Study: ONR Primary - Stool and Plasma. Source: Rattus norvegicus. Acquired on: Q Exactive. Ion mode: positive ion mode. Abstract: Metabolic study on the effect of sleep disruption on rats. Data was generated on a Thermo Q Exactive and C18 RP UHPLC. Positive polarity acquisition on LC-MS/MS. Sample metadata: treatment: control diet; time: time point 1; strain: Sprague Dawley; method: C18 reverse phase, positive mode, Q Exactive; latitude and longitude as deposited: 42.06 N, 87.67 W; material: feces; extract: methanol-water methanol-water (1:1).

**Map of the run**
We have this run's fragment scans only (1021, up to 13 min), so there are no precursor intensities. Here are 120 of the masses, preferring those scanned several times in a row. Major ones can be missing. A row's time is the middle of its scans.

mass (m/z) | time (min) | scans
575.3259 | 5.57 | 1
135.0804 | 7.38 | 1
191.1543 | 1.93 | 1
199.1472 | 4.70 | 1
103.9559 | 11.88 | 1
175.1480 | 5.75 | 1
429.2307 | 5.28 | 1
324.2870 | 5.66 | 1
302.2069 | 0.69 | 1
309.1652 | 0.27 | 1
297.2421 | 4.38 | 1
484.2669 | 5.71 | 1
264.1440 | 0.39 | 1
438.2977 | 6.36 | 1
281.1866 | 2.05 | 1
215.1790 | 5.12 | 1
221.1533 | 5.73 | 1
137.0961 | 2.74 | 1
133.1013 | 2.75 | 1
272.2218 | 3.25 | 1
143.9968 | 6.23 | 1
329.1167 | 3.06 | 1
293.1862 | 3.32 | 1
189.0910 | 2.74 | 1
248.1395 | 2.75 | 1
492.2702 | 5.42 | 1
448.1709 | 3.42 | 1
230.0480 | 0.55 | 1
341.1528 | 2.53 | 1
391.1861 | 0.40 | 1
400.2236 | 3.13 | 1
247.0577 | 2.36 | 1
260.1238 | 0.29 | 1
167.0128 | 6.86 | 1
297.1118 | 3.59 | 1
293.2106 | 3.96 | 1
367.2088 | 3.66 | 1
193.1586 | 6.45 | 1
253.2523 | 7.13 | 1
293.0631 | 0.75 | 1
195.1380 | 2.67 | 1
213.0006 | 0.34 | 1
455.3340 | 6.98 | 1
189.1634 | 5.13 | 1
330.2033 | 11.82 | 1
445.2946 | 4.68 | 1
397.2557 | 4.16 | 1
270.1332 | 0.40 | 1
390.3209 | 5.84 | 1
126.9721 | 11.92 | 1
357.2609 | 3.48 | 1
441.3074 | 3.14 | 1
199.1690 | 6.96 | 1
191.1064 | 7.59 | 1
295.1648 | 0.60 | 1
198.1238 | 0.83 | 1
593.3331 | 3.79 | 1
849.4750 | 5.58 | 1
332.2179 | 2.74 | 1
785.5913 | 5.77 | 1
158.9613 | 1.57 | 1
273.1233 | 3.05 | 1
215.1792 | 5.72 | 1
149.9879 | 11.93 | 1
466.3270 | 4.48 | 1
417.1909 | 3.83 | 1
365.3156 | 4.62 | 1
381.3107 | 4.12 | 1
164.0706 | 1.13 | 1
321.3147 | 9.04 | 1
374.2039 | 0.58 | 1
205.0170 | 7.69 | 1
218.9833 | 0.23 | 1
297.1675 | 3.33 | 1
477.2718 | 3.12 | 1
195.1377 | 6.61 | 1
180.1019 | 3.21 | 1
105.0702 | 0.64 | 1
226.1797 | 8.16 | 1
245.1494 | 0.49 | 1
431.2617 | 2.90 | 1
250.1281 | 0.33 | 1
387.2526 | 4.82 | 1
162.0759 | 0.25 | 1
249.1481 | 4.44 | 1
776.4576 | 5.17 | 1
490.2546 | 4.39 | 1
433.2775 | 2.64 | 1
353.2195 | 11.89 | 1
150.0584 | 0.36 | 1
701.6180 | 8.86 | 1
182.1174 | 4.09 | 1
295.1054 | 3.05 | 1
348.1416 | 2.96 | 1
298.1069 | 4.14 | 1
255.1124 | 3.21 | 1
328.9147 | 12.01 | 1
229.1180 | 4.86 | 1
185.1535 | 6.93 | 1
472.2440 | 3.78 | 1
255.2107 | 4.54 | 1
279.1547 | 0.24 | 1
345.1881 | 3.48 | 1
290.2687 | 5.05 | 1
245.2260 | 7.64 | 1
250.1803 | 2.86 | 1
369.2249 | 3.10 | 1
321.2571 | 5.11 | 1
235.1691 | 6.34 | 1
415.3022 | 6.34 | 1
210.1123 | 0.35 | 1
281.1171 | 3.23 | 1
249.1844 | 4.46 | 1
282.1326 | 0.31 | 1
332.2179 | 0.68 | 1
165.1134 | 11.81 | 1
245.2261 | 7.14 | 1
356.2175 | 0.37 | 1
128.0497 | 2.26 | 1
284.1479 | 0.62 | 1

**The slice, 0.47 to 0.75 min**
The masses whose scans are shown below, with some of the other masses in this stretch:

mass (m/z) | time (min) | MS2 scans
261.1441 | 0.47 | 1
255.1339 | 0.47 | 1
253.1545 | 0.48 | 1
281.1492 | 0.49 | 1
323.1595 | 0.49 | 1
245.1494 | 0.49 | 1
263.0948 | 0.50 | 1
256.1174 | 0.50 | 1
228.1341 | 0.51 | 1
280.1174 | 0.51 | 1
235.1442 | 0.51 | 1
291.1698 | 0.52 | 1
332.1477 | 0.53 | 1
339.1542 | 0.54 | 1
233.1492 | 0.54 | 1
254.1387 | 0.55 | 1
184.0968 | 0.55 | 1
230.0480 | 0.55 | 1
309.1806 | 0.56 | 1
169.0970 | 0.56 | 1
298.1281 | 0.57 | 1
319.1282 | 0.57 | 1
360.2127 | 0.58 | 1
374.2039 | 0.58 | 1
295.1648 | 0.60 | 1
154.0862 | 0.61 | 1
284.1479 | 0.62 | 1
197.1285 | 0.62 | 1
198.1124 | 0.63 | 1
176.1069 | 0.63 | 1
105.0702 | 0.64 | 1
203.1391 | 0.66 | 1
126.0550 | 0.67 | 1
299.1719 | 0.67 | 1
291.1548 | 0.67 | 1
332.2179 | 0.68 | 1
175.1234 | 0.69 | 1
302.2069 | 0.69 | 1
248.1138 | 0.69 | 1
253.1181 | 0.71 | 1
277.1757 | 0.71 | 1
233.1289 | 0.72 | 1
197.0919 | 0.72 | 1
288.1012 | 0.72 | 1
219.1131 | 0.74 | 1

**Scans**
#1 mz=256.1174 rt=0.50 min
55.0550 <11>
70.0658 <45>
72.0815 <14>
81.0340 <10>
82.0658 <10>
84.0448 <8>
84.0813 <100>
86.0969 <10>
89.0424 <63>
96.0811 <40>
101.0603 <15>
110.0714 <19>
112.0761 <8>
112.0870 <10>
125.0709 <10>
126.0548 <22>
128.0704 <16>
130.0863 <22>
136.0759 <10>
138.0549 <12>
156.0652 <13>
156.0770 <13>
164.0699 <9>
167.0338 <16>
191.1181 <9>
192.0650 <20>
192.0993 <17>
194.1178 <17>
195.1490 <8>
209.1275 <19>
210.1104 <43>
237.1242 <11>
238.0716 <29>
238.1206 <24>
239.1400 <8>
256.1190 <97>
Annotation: Ion formula probably C12H18NO5+. A better scan would help confirm this. (p = 0.73)

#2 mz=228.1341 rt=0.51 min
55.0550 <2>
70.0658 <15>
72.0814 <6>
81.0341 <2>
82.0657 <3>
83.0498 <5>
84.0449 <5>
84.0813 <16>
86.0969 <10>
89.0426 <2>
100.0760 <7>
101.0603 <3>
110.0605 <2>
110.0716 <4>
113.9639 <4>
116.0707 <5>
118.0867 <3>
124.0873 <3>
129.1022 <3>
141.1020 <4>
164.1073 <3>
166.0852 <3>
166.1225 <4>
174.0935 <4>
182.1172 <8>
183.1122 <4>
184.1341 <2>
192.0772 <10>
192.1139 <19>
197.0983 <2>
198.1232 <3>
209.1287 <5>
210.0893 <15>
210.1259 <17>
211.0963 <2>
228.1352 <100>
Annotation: Neutral losses: CH2O to 198.1232, 2 H2O to 192.1139, CH3NO to 183.1122. Ion formula probably C10H18N3O3+. This ion alone may not settle the call. (p = 0.89)

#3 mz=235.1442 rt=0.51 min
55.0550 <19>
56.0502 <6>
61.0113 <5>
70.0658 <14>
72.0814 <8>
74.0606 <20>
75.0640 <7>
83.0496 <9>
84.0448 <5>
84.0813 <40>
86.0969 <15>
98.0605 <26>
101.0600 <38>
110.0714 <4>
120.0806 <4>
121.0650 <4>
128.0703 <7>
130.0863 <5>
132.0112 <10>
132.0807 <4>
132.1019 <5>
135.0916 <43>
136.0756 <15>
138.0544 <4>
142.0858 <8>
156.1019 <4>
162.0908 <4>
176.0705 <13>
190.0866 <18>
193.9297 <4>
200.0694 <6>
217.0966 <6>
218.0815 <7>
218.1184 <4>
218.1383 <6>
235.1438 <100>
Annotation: Neutral losses: C2H7N to 190.0866, C3H9N to 176.0705. Ion formula probably C13H19N2O2+. This ion alone may not settle the call. (p = 0.75)

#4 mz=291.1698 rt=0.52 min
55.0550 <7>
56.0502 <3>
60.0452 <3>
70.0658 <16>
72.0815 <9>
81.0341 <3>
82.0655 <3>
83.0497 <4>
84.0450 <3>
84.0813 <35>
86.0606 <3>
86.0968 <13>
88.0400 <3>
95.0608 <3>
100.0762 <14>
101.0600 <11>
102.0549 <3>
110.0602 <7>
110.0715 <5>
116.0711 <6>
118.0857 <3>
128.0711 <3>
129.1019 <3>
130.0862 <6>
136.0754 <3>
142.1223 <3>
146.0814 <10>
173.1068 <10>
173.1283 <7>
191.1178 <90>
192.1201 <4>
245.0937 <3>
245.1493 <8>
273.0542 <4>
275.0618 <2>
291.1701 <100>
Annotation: Fragments: 191.1178 C11H15N2O+, 100.0762 C5H10NO+, 84.0813 C5H10N+, 70.0658 C4H8N+. Ion formula probably C16H23N2O3+. (p = 0.65)

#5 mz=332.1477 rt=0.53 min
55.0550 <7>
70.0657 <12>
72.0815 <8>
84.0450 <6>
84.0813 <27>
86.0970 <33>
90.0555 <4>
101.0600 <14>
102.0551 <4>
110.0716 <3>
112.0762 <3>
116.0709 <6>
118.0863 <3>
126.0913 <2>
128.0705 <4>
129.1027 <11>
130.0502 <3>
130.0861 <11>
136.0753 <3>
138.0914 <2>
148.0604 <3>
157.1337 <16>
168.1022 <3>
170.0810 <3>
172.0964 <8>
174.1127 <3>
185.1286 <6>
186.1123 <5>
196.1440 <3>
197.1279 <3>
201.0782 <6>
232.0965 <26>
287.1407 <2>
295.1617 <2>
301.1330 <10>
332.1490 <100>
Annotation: Fragments: 232.0965 C13H14NO3+, 130.0861 C6H12NO2+, 101.0600 C5H9O2+, 86.0970 C5H12N+, 84.0813 C5H10N+, 70.0657 C4H8N+. Ion formula probably C18H22NO5+. (p = 0.59)

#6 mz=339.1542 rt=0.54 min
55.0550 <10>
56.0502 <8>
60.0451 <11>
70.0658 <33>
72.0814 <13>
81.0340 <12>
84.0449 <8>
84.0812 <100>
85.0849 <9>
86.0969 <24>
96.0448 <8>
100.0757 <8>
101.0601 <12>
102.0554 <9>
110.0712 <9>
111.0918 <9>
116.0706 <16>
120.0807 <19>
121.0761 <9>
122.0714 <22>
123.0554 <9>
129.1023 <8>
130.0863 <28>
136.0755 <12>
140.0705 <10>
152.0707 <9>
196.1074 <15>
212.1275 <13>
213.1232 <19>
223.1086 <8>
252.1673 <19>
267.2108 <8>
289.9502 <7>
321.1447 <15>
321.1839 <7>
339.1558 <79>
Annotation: Neutral losses: H2O to 321.1447, C8H13NO5 to 136.0755. C16H23N2O6+; most likely C16H22N2O6 as [M+H]+. No structure assigned. A better scan would help confirm this. (p = 0.72)

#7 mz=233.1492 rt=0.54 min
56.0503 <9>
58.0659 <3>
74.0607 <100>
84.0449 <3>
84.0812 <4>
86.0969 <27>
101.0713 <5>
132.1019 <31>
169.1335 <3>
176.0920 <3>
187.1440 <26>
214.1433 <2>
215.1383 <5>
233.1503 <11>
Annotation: Neutral losses: CH2O2 to 187.1440. Assigned ions: 132.1019 C6H14NO2+, 74.0607 C3H8NO+. C10H21N2O4+; most likely C10H20N2O4 as [M+H]+. No structure assigned. (p = 0.99)

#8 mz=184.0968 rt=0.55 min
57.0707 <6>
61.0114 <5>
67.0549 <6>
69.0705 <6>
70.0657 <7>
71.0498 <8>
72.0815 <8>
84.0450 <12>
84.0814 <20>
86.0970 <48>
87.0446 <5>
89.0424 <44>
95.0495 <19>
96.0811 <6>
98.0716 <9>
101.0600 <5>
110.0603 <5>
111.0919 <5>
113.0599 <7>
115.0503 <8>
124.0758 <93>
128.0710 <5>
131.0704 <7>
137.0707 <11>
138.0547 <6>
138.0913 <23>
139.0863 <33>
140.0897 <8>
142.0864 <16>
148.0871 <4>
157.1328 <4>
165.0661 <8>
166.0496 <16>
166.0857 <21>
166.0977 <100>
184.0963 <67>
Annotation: Neutral losses: H2O to 166.0857, C2H2O to 142.0864, CH2O2 to 138.0913, C2H4O2 to 124.0758. Assigned product ions: 166.0857 C9H12NO2+, 138.0913 C8H12NO+, 124.0758 C7H10NO+, 95.0495 C6H7O+, 86.0970 C5H12N+, 84.0814 C5H10N+. Ion formula probably C9H14NO3+. (p = 0.78)

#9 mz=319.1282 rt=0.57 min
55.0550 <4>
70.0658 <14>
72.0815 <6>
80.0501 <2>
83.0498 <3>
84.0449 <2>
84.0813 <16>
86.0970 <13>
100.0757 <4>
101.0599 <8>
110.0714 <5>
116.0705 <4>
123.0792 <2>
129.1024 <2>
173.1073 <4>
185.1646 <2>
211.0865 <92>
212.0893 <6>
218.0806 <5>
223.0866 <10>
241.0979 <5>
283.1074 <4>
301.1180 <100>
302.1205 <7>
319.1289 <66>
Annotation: C16H19N2O5+; most likely C16H18N2O5 as [M+H]+. No structure assigned. (p = 0.80).
Structure candidates for C16H18N2O5 [M+H]+, most likely first: 1-(9H-pyrido[3,4-b]indol-1-yl)pentane-1,2,3,4,5-pentol, OCC(O)C(O)C(O)C(O)c1nccc2c1[nH]c1ccccc12 (in silico): 0.11 | OCc1cc2c([nH]c3ccccc32)c(C(O)C(O)C(O)CO)n1: 0.06 | 1-(1H-perimidin-2-yl)pentane-1,2,3,4,5-pentol, OCC(O)C(O)C(O)C(O)C1=Nc2cccc3cccc(c23)N1: 0.04 | none of these: 0.79

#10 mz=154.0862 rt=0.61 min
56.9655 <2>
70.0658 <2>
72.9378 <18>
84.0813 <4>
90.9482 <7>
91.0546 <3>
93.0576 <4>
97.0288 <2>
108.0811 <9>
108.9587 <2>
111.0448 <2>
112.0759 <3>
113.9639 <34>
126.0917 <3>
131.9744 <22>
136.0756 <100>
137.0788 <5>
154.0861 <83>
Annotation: Peaks explained: 136.0756 C8H10NO+, 108.0811 C7H10N+. Composition C8H12NO2+; not identified further. (p = 1.00)

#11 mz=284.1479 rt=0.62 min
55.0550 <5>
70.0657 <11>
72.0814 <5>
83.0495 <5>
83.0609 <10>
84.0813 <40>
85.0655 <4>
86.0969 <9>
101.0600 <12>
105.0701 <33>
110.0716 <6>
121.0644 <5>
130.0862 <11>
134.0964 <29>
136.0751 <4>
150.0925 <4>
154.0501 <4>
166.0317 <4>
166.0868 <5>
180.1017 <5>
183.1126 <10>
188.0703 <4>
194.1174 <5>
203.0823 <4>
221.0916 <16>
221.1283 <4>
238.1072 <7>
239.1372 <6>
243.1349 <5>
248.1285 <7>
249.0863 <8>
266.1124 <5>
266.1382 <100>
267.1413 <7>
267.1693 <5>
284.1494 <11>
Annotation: Fragments: 266.1382 C14H20NO4+, 134.0964 C9H12N+, 105.0701 C8H9+, 84.0813 C5H10N+. C14H22NO5+; most likely C14H21NO5 as [M+H]+. No structure assigned. (p = 0.93)

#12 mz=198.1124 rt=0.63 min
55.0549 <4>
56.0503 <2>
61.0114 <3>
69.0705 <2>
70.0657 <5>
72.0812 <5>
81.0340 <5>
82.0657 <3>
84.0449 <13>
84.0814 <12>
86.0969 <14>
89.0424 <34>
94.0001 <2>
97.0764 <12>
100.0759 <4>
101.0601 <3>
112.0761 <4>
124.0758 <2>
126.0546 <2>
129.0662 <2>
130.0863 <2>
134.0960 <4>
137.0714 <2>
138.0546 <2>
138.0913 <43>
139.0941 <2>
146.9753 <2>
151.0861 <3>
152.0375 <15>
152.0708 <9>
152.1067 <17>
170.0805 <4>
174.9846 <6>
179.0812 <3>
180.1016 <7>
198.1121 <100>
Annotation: Composition C10H16NO3+; not identified further. (p = 0.99)

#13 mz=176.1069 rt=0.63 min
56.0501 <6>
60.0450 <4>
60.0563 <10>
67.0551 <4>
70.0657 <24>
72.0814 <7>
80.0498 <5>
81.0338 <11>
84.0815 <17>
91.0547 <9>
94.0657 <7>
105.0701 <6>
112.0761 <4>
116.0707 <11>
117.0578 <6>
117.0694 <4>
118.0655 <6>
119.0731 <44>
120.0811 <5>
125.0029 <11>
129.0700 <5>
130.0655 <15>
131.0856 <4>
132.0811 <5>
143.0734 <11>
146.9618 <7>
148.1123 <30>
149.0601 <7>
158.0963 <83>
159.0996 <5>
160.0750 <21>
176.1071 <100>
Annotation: Fragments: 160.0750 C10H10NO+, 158.0963 C11H12N+, 148.1123 C10H14N+, 130.0655 C9H8N+, 84.0815 C5H10N+, 70.0657 C4H8N+. Composition C11H14NO+; not identified further. (p = 0.94)

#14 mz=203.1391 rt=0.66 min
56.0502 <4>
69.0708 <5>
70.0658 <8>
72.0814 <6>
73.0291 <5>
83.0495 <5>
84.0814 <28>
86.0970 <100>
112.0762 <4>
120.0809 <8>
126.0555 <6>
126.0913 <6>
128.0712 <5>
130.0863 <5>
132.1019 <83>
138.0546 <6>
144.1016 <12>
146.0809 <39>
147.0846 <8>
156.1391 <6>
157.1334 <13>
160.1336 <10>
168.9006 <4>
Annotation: Peaks explained: 146.0809 C6H12NO3+, 132.1019 C6H14NO2+, 86.0970 C5H12N+. C9H19N2O3+; most likely C9H18N2O3 as [M+H]+. No structure assigned. (p = 0.94). Class: Carboxylic acids and derivatives.
Structure candidates for C9H18N2O3 [M+H]+, most likely first: Ala-Ile, CCC(C)C(NC(=O)C(C)N)C(=O)O: 0.13 | Ala-Leu, CC(C)CC(NC(=O)C(C)N)C(=O)O: 0.04 | none of these: 0.83

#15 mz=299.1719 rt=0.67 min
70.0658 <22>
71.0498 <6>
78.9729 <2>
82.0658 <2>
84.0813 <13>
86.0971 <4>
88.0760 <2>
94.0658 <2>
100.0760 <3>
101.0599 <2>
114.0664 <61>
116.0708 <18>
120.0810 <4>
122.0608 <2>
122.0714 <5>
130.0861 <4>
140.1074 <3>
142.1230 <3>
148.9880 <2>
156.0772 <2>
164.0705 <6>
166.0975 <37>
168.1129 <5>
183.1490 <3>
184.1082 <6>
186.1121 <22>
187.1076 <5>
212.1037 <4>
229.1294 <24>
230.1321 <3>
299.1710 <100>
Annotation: Assigned ions: 229.1294 C9H17N4O3+, 166.0975 C8H12N3O+, 114.0664 C4H8N3O+. Ion formula probably C13H23N4O4+. (p = 0.64)

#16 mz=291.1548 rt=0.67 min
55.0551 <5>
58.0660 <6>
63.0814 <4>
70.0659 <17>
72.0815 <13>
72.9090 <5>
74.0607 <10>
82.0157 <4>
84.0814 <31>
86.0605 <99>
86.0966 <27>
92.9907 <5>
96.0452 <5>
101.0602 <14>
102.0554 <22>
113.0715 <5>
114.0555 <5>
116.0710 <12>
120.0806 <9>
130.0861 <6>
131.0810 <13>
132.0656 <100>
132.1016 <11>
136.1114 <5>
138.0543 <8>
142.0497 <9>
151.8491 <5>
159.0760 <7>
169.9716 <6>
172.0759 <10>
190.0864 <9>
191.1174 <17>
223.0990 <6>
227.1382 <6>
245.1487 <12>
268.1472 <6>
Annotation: Assigned product ions: 132.0656 C5H10NO3+, 86.0605 C4H8NO+. C12H23N2O6+; most likely C12H22N2O6 as [M+H]+. No structure assigned. (p = 0.95). Class: Carboxylic acids and derivatives.
Structure candidates for C12H22N2O6 [M+H]+, most likely first: CCC(C)C(NC(=O)CNC(C(=O)O)C(C)O)C(=O)O (in silico): 0.07 | CC(C)CC(NC(=O)CNC(C(=O)O)C(C)O)C(=O)O (in silico): 0.06 | none of these: 0.87

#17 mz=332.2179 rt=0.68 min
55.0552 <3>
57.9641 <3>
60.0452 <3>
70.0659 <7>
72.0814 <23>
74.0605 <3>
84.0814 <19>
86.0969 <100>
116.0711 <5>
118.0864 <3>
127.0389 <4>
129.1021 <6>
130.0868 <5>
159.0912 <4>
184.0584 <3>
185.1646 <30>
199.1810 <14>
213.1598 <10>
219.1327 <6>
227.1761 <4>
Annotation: Peaks explained: 185.1646 C10H21N2O+, 86.0969 C5H12N+. C15H30N3O5+; most likely C15H29N3O5 as [M+H]+. No structure assigned. (p = 0.96).
Structure candidates for C15H29N3O5 [M+H]+, most likely first: Leu-Val-Thr, CC(C)CC(N)C(=O)NC(C(=O)NC(C(=O)O)C(C)O)C(C)C: 0.09 | Ile-Val-Thr, CCC(C)C(N)C(=O)NC(C(=O)NC(C(=O)O)C(C)O)C(C)C: 0.03 | none of these: 0.88

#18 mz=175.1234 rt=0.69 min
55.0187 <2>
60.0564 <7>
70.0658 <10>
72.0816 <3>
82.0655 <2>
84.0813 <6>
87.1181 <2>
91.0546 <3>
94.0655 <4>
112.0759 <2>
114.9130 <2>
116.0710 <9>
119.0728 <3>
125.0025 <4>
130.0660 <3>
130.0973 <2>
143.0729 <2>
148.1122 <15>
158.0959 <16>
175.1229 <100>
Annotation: Assigned ions: 158.0959 C11H12N+, 148.1122 C10H14N+, 70.0658 C4H8N+. Composition C11H15N2+; not identified further. (p = 0.95)

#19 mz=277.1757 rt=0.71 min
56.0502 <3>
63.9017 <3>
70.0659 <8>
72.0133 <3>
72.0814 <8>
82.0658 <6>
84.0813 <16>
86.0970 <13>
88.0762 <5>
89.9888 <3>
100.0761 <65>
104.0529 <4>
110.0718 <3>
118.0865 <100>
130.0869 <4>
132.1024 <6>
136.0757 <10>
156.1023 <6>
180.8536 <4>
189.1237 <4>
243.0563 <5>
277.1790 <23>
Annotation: Peaks explained: 136.0757 C8H10NO+, 118.0865 C5H12NO2+, 100.0761 C5H10NO+, 86.0970 C5H12N+, 84.0813 C5H10N+, 70.0659 C4H8N+. C12H25N2O5+; most likely C12H24N2O5 as [M+H]+. No structure assigned. (p = 0.97)

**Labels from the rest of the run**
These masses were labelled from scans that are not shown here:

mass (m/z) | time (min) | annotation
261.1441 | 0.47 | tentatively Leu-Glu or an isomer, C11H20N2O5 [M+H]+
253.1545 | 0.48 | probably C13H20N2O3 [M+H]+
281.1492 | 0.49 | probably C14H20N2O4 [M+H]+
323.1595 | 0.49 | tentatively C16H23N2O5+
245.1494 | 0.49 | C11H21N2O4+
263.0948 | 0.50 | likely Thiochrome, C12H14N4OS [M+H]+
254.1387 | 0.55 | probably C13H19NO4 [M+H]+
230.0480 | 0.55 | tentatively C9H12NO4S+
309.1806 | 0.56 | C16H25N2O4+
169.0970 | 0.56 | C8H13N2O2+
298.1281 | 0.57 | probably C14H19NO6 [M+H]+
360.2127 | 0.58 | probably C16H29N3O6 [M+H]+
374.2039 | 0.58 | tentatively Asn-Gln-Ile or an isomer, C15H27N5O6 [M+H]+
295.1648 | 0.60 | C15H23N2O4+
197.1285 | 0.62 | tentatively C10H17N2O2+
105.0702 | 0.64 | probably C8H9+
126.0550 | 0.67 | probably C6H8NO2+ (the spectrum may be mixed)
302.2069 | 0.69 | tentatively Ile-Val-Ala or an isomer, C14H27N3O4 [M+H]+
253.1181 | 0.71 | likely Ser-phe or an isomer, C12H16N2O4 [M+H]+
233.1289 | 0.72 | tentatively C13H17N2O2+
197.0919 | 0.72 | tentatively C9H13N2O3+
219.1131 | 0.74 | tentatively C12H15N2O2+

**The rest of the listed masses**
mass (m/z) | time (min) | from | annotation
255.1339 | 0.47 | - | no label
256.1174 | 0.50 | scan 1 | tentatively C12H18NO5+
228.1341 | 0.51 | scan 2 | tentatively C10H18N3O3+
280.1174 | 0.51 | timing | probably [M+H-H2O]+ of the molecule that gives 298.1281 (C14H19NO6)
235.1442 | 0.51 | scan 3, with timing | probably [M+H-H2O]+ of the molecule that gives 253.1545 (C13H20N2O3)
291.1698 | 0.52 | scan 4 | tentatively C16H23N2O3+
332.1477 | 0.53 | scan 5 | tentatively C18H22NO5+
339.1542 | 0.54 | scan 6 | probably C16H22N2O6 [M+H]+
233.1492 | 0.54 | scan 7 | probably C10H20N2O4 [M+H]+
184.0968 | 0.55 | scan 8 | tentatively C9H14NO3+
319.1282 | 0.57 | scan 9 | probably C16H18N2O5 [M+H]+
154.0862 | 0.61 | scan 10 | C8H12NO2+
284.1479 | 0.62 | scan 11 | probably C14H21NO5 [M+H]+
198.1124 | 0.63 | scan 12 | C10H16NO3+
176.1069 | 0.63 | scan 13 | C11H14NO+
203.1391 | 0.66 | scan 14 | probably C9H18N2O3 [M+H]+
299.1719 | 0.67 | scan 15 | tentatively C13H23N4O4+
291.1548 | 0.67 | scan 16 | probably C12H22N2O6 [M+H]+
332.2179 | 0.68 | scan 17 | probably C15H29N3O5 [M+H]+
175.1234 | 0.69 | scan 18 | C11H15N2+
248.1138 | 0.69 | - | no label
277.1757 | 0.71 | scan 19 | probably C12H24N2O5 [M+H]+
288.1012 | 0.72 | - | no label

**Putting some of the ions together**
- At 0.48 min, 2 masses probably come from one molecule, C13H20N2O3: 253.1545 [M+H]+ and 235.1442 [M+H-H2O]+.
- At 0.57 min, 2 masses probably come from one molecule, C14H19NO6: 298.1281 [M+H]+ and 280.1174 [M+H-H2O]+.